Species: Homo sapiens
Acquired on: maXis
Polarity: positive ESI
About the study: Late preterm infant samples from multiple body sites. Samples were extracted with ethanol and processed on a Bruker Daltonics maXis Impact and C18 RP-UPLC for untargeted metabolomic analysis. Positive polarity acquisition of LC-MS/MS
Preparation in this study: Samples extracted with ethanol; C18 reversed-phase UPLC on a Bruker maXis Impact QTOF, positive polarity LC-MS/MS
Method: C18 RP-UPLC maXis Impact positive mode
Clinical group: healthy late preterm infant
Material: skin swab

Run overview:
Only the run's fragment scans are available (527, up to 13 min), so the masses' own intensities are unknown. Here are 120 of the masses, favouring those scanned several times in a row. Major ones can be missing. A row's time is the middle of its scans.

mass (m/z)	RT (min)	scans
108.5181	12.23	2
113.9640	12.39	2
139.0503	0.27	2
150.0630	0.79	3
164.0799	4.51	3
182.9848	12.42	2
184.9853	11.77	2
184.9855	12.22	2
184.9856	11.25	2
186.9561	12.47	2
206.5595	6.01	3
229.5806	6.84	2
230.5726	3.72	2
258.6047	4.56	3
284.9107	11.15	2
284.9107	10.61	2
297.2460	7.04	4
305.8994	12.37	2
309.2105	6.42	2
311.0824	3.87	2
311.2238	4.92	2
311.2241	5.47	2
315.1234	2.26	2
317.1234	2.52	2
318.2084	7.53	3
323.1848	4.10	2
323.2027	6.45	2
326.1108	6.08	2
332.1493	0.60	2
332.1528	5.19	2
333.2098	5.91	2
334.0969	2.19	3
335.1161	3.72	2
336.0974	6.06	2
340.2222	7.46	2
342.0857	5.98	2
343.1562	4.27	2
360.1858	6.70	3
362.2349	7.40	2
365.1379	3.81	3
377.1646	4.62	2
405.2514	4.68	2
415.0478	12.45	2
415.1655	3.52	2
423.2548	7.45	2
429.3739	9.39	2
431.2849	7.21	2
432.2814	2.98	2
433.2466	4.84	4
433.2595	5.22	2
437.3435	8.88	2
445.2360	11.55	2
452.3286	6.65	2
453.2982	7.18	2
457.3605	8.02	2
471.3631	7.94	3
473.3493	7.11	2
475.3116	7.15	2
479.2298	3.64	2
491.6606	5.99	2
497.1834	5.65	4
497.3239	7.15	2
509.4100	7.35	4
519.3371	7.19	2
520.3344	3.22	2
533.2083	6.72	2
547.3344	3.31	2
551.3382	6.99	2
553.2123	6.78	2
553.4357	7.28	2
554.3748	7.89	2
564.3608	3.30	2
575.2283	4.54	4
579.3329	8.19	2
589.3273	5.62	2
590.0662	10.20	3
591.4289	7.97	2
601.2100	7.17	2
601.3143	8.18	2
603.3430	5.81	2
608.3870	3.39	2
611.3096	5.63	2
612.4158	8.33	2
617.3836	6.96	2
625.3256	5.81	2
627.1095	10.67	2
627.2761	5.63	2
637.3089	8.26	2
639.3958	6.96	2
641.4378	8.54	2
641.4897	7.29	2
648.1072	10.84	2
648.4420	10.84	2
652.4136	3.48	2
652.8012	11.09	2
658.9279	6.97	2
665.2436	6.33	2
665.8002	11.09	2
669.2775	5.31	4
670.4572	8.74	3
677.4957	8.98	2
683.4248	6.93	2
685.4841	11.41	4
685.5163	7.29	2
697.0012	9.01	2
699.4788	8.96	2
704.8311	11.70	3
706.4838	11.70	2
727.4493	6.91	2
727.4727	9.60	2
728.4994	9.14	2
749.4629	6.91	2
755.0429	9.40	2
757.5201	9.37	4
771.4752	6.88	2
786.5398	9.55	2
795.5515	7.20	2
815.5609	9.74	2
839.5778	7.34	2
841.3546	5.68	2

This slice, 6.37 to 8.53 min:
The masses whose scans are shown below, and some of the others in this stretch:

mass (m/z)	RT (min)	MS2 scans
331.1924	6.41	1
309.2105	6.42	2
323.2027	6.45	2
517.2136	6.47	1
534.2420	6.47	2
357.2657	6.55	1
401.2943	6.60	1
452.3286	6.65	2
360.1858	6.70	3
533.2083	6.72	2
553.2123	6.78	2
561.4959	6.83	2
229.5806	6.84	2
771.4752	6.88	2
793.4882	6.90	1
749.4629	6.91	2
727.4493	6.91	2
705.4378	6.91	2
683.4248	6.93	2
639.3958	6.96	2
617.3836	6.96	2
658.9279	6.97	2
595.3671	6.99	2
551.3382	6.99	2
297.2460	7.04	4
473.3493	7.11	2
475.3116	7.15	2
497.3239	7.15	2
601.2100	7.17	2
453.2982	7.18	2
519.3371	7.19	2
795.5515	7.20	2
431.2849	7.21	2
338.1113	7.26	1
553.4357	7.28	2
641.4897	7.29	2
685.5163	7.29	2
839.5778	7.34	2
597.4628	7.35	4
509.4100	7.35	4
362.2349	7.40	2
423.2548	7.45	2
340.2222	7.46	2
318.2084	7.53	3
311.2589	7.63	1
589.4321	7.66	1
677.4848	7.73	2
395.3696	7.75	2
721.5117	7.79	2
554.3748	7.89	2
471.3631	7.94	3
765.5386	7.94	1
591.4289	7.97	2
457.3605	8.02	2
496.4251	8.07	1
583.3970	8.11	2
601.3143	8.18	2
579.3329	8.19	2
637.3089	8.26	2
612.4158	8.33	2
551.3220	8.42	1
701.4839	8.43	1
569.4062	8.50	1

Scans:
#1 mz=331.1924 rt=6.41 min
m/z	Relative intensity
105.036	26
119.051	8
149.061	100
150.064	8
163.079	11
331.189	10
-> [M+Na]+ of C18H28O4; best candidate, uncertain: 2-(2-heptoxyethoxy)ethyl benzoate, CCCCCCCOCCOCCOC(=O)c1ccccc1.
Peak assignments:
- 105.036: C7H5O+
- 119.051: C8H7O+
- 149.061: C9H9O2+
- 331.189: C18H28NaO4+ (precursor)
Chance of each structure for C18H28O4 [M+Na]+:
- 2-(2-heptoxyethoxy)ethyl benzoate, CCCCCCCOCCOCCOC(=O)c1ccccc1 0.58
- other 0.42

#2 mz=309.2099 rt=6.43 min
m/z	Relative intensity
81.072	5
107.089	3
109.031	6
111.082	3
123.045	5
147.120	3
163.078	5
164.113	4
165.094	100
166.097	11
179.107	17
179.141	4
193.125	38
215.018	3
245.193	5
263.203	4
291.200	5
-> Appears at about the same time as scan 1, and together they fit one molecule, C18H28O4, as [M+Na]+ there and [M+H]+ here. That would make the ion C18H29O4+.

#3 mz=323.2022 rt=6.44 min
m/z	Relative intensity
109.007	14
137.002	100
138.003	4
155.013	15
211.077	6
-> [M+H]+ of C15H31O5P, probably butyl 3-dibutoxyphosphorylpropanoate, CCCCOC(=O)CCP(=O)(OCCCC)OCCCC. Class: Organic phosphonic acids and derivatives.
Peak assignments:
- 109.007: C2H6O3P+
- 137.002: C3H6O4P+
Chance of each structure for C15H31O5P [M+H]+:
- butyl 3-dibutoxyphosphorylpropanoate, CCCCOC(=O)CCP(=O)(OCCCC)OCCCC 0.72
- other 0.28

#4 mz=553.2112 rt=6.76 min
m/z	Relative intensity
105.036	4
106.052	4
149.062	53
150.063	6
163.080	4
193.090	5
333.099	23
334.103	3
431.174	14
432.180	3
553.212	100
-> Likely formula C28H34O10 ([M+Na]+, ion C28H34NaO10+).
Peak assignments:
- 149.062: C9H9O2+
- 431.174: C23H27O8+
- 553.212: C28H34NaO10+ (precursor)
Chance of each structure for C28H34O10 [M+Na]+:
- bis[2-(2-benzoyloxyethoxy)ethyl] hexanedioate, O=C(CCCCC(=O)OCCOCCOC(=O)c1ccccc1)OCCOCCOC(=O)c1ccccc1 0.07
- O=C(CCC(=O)OCCOCCOC(=O)c1ccccc1)OCCCOCCCOC(=O)c1ccccc1 (in silico) 0.04
- other 0.89

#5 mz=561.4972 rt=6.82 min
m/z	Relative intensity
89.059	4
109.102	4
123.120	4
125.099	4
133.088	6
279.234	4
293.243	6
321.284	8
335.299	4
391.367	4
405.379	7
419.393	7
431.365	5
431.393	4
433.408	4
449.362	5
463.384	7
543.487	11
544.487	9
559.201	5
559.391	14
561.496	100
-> Precursor loses H2O to 543.487. Fragments with one fitting formula: 109.102 C8H13+, 89.059 C4H9O2+. Commonly read as 89.059 (polyethylene glycol unit), though other structures fit.

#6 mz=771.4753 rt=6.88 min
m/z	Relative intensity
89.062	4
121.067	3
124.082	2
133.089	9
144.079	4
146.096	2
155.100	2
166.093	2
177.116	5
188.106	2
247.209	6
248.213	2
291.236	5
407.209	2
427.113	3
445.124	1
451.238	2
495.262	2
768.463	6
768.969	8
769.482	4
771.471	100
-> Fragments with one fitting formula: 89.062 C4H9O2+. Commonly read as 89.062 (polyethylene glycol unit), though other structures fit.

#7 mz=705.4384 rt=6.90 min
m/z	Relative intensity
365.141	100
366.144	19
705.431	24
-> Tentative formulas, best first: C43H61O8+, score 0.25.

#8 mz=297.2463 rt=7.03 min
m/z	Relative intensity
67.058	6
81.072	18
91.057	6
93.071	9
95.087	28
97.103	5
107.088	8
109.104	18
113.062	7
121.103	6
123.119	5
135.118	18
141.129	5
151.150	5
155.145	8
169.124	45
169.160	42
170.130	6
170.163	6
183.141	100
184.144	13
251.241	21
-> Ion formula probably C18H33O3+. A better scan would help confirm this.

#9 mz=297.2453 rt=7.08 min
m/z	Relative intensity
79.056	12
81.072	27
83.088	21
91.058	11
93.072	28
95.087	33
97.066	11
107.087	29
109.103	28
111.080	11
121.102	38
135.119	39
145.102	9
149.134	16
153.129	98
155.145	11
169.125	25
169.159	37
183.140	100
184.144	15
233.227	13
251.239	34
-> Composition C18H33O3+; not identified further. A better scan would help confirm this.
Peak assignments:
- 79.056: C6H7+
- 81.072: C6H9+
- 93.072: C7H9+
- 95.087: C7H11+
- 97.066: C6H9O+
- 107.087: C8H11+
- 109.103: C8H13+
- 111.080: C7H11O+
- 121.102: C9H13+
- 135.119: C10H15+
- 145.102: C11H13+
- 149.134: C11H17+
- 153.129: C10H17O+
- 155.145: C10H19O+
- 169.159: C11H21O+
- 183.140: C11H19O2+
- 233.227: C17H29+ loss of CH2O2 + H2O
- 251.239: C17H31O+ loss of CH2O2

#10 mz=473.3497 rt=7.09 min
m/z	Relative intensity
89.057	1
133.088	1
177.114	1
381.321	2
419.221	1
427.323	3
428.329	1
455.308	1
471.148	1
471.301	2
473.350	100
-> Ion formula probably C26H49O7+. A better scan would help confirm this.

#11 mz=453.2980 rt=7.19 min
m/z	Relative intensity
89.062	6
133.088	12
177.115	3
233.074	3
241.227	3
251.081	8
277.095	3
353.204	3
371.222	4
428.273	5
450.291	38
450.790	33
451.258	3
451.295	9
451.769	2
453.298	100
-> Ion formula probably C27H42NaO4+. Another ion of the same compound would help confirm this.

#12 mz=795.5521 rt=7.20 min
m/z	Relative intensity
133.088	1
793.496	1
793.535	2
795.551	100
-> Ion formula probably C39H80NaO14+. Another ion of the same compound would help confirm this.

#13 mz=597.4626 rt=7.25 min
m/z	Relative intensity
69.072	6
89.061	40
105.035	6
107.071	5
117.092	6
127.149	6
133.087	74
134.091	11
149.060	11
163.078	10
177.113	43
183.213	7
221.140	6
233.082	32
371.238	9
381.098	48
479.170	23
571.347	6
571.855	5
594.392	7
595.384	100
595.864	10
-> Ion formula probably C31H65O10+. A better scan would help confirm this.

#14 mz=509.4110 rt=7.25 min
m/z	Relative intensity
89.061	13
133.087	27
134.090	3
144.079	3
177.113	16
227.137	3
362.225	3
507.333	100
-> Ion formula probably C27H57O8+. A better scan would help confirm this. Much of the strong signal is not assigned to this ion.

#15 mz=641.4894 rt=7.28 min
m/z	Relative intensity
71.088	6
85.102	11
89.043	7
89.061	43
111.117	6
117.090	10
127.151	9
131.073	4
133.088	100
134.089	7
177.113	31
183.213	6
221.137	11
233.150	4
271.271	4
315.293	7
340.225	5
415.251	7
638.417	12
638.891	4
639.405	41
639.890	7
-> Likely formula C33H68O11 ([M+H]+, ion C33H69O11+). A better scan would help confirm this.
Peak assignments:
- 85.102: C6H13+
- 89.061: C4H9O2+
- 111.117: C8H15+
- 117.090: C6H13O2+
- 133.088: C6H13O3+
- 177.113: C8H17O4+
- 221.137: C10H21O5+
- 315.293: C19H39O3+
- 415.251: C18H39O10+
Chance of each structure for C33H68O11 [M+H]+:
- C13-Alcohol-10-ethoxylate, CCCCCCCCCCCCCOCCOCCOCCOCCOCCOCCOCCOCCOCCOCCO 0.27
- other 0.73

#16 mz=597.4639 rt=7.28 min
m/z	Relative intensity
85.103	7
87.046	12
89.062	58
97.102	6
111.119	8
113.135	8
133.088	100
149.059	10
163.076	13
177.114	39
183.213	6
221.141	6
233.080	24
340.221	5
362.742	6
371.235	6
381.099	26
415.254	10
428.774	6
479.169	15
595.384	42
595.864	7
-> Likely formula C31H64O10 ([M+H]+, ion C31H65O10+). A better scan would help confirm this.
Peak assignments:
- 85.103: C6H13+
- 87.046: C4H7O2+
- 89.062: C4H9O2+
- 97.102: C7H13+
- 111.119: C8H15+
- 133.088: C6H13O3+
- 149.059: C9H9O2+
- 163.076: C10H11O2+
- 177.114: C8H17O4+
- 183.213: C13H27+
- 415.254: C18H39O10+
Chance of each structure for C31H64O10 [M+H]+:
- CCCCCCCCCCCCCOCCOCCOCCOCCOCCOCCOCCOCCOCCO 0.19
- CC(C)CCCCCCCCCCOCCOCCOCCOCCOCCOCCOCCOCCOCCO 0.03
- other 0.78

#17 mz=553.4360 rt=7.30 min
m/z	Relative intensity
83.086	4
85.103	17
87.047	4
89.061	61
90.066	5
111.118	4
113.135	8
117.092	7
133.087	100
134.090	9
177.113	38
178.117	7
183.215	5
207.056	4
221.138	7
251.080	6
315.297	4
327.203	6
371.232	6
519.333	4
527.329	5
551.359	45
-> Likely formula C29H60O9 ([M+H]+, ion C29H61O9+). A better scan would help confirm this.
Peak assignments:
- 83.086: C6H11+
- 85.103: C6H13+
- 89.061: C4H9O2+
- 111.118: C8H15+
- 117.092: C6H13O2+
- 133.087: C6H13O3+
- 177.113: C8H17O4+
- 221.138: C10H21O5+
- 327.203: C14H31O8+
- 371.232: C16H35O9+
Chance of each structure for C29H60O9 [M+H]+:
- CCCCCCCCCCCCCOCCOCCOCCOCCOCCOCCOCCOCCO 0.19
- other 0.81

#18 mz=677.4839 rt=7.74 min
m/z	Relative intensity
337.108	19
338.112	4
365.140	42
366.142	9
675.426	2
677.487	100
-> Ion formula probably C34H70NaO11+. Another ion of the same compound would help confirm this.

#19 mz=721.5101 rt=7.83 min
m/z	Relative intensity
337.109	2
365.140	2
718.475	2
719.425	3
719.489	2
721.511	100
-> Ion formula probably C36H74NaO12+. Another ion of the same compound would help confirm this.

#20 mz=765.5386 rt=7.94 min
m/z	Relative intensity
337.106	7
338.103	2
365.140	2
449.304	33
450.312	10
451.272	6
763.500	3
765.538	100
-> Ion formula probably C42H79NaO8P+. Another ion of the same compound would help confirm this.

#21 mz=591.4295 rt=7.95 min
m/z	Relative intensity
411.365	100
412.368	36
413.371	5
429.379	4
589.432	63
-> Ion formula probably C35H59O7+. A better scan would help confirm this.
Peak assignments:
- 411.365: C29H47O+
Chance of each structure for C35H58O7 [M+H]+:
- CCC(CCC(C)C1CCC2C3C(=O)C=C4CC(OC5OC(CO)C(O)C(O)C5O)CCC4(C)C3CCC12C)C(C)C 0.18
- other 0.82

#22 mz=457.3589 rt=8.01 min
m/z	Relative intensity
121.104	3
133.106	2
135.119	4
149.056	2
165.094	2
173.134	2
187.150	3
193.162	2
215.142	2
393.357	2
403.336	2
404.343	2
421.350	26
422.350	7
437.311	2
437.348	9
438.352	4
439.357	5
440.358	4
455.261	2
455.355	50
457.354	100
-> Ion formula probably C30H47O3+. The selected precursor is its M+2 isotope peak.

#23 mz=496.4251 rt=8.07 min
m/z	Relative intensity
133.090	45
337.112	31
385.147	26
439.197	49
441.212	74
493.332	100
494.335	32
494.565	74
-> Ion formula probably C26H58NO7+. A better scan would help confirm this. Much of the strong signal is not assigned to this ion.

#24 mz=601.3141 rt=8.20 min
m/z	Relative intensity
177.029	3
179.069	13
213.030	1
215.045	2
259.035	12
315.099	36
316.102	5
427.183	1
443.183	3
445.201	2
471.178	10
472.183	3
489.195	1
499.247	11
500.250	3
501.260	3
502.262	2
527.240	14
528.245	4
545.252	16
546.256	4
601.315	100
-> Likely formula C28H51O10P ([M+Na]+, ion C28H51NaO10P+). A better scan would help confirm this.
Peak assignments:
- 177.029: C4H11NaO4P+
- 443.183: C19H33NaO8P+
- 471.178: C20H33NaO9P+
- 527.240: C24H41NaO9P+ loss of C4H10O
- 545.252: C24H43NaO10P+ loss of C4H8
- 601.315: C28H51NaO10P+ (precursor)

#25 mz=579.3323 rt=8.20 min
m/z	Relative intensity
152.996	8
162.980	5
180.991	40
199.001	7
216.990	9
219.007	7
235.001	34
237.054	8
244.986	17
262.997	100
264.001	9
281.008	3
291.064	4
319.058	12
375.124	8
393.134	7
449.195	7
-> Elutes with scan 24, and the two masses fit one molecule, C28H51O10P, as [M+Na]+ there and [M+H]+ here. So this ion is probably C28H52O10P+.
Peak assignments:
- 152.996: C3H6O5P+
- 162.980: C4H4O5P+
- 180.991: C4H6O6P+
- 216.990: C7H6O6P+
- 244.986: C8H6O7P+
- 393.134: C16H26O9P+
- 449.195: C20H34O9P+
Chance of each structure for C28H51O10P [M+H]+:
- CCCCOC(=O)CC(C(=O)OCCCC)P(=O)(OCCCC)C(CC(=O)OCCCC)C(=O)OCCCC (in silico) 0.13
- other 0.87

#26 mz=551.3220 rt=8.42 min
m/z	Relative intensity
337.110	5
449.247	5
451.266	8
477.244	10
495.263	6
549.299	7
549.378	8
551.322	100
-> Ion formula probably C33H44FN2O4+. A better scan would help confirm this.
Peak assignments:
- 477.244: C30H34FO4+ loss of C3H10N2
- 495.263: C29H36FN2O4+ loss of C4H8
Chance of each structure for C33H43FN2O4 [M+H]+:
- Cc1nc2c(cc(C3CCC(C)(C)CC3)n2C)c(-c2cc(F)c3c(c2C)CCCO3)c1C(OC(C)(C)C)C(=O)O 0.27
- other 0.73

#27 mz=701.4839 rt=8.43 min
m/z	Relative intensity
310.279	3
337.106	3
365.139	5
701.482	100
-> Ion formula probably C36H70NaO11+. A better scan would help confirm this.

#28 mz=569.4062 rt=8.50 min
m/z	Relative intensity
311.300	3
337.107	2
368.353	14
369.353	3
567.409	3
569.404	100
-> Ion formula probably C30H58NaO8+. Another ion of the same compound would help confirm this.

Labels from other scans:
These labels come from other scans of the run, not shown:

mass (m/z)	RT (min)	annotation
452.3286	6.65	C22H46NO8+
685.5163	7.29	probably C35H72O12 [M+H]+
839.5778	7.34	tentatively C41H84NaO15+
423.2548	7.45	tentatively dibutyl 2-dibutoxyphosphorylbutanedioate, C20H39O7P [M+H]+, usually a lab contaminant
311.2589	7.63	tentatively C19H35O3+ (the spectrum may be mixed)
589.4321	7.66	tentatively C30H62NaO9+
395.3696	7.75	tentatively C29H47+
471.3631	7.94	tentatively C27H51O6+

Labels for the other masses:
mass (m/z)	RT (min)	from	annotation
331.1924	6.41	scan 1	tentatively 2-(2-heptoxyethoxy)ethyl benzoate, C18H28O4 [M+Na]+, usually a lab contaminant
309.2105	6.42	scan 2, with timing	probably [M+H]+ of the molecule that gives 331.1924 (tentatively 2-(2-heptoxyethoxy)ethyl benzoate), usually a lab contaminant
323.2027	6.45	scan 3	likely butyl 3-dibutoxyphosphorylpropanoate, C15H31O5P [M+H]+, usually a lab contaminant
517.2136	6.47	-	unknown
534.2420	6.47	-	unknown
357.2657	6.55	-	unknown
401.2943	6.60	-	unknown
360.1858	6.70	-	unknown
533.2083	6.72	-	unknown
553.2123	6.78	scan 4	probably C28H34O10 [M+Na]+
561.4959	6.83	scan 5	unknown
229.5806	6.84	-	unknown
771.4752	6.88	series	probably an ethoxylated polymer, one of a series with steps of C2H4O
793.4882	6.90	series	probably an ethoxylated polymer, one of a series with steps of C2H4O
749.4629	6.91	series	probably an ethoxylated polymer, one of a series with steps of C2H4O
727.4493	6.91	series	probably an ethoxylated polymer, one of a series with steps of C2H4O
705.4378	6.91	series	probably an ethoxylated polymer, one of a series with steps of C2H4O
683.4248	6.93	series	probably an ethoxylated polymer, one of a series with steps of C2H4O
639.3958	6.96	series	probably an ethoxylated polymer, one of a series with steps of C2H4O
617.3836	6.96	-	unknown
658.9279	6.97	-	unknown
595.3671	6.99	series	probably an ethoxylated polymer, one of a series with steps of C2H4O
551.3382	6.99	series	probably an ethoxylated polymer, one of a series with steps of C2H4O
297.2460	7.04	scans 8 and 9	tentatively C18H33O3+
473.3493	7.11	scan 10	tentatively C26H49O7+
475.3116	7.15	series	probably an ethoxylated polymer, one of a series with steps of C2H4O
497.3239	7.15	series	probably an ethoxylated polymer, one of a series with steps of C2H4O
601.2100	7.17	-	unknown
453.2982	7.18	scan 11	tentatively C27H42NaO4+, in a PEG-type series, so probably a contaminant
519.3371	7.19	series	probably an ethoxylated polymer, one of a series with steps of C2H4O
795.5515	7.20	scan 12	tentatively C39H80NaO14+
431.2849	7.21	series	probably an ethoxylated polymer, one of a series with steps of C2H4O
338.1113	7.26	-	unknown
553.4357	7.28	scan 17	probably C29H60O9 [M+H]+
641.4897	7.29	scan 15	probably C33H68O11 [M+H]+
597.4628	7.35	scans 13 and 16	probably C31H64O10 [M+H]+
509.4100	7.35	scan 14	tentatively C27H57O8+ (the spectrum may be mixed)
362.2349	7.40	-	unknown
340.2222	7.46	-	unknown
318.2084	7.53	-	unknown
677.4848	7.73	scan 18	tentatively C34H70NaO11+
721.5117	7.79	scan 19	tentatively C36H74NaO12+
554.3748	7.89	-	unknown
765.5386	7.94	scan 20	tentatively C42H79NaO8P+
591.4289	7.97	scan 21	tentatively C35H59O7+
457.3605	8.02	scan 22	perhaps an isotope peak of C30H47O3+
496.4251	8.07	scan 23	tentatively C26H58NO7+ (the spectrum may be mixed)
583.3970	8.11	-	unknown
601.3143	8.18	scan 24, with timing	probably [M+Na]+ of the molecule that gives 579.3329 (C28H51O10P)
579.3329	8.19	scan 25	probably C28H51O10P [M+H]+
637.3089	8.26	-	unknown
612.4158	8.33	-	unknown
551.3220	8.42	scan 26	tentatively C33H44FN2O4+
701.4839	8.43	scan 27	tentatively C36H70NaO11+
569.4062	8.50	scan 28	tentatively C30H58NaO8+

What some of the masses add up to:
- At 6.41 min, 2 masses probably come from one molecule, tentatively 2-(2-heptoxyethoxy)ethyl benzoate (C18H28O4), usually a lab contaminant: 331.1924 [M+Na]+ and 309.2105 [M+H]+.
- At 8.19 min, 2 masses probably come from one molecule, C28H51O10P: 579.3329 [M+H]+ and 601.3143 [M+Na]+.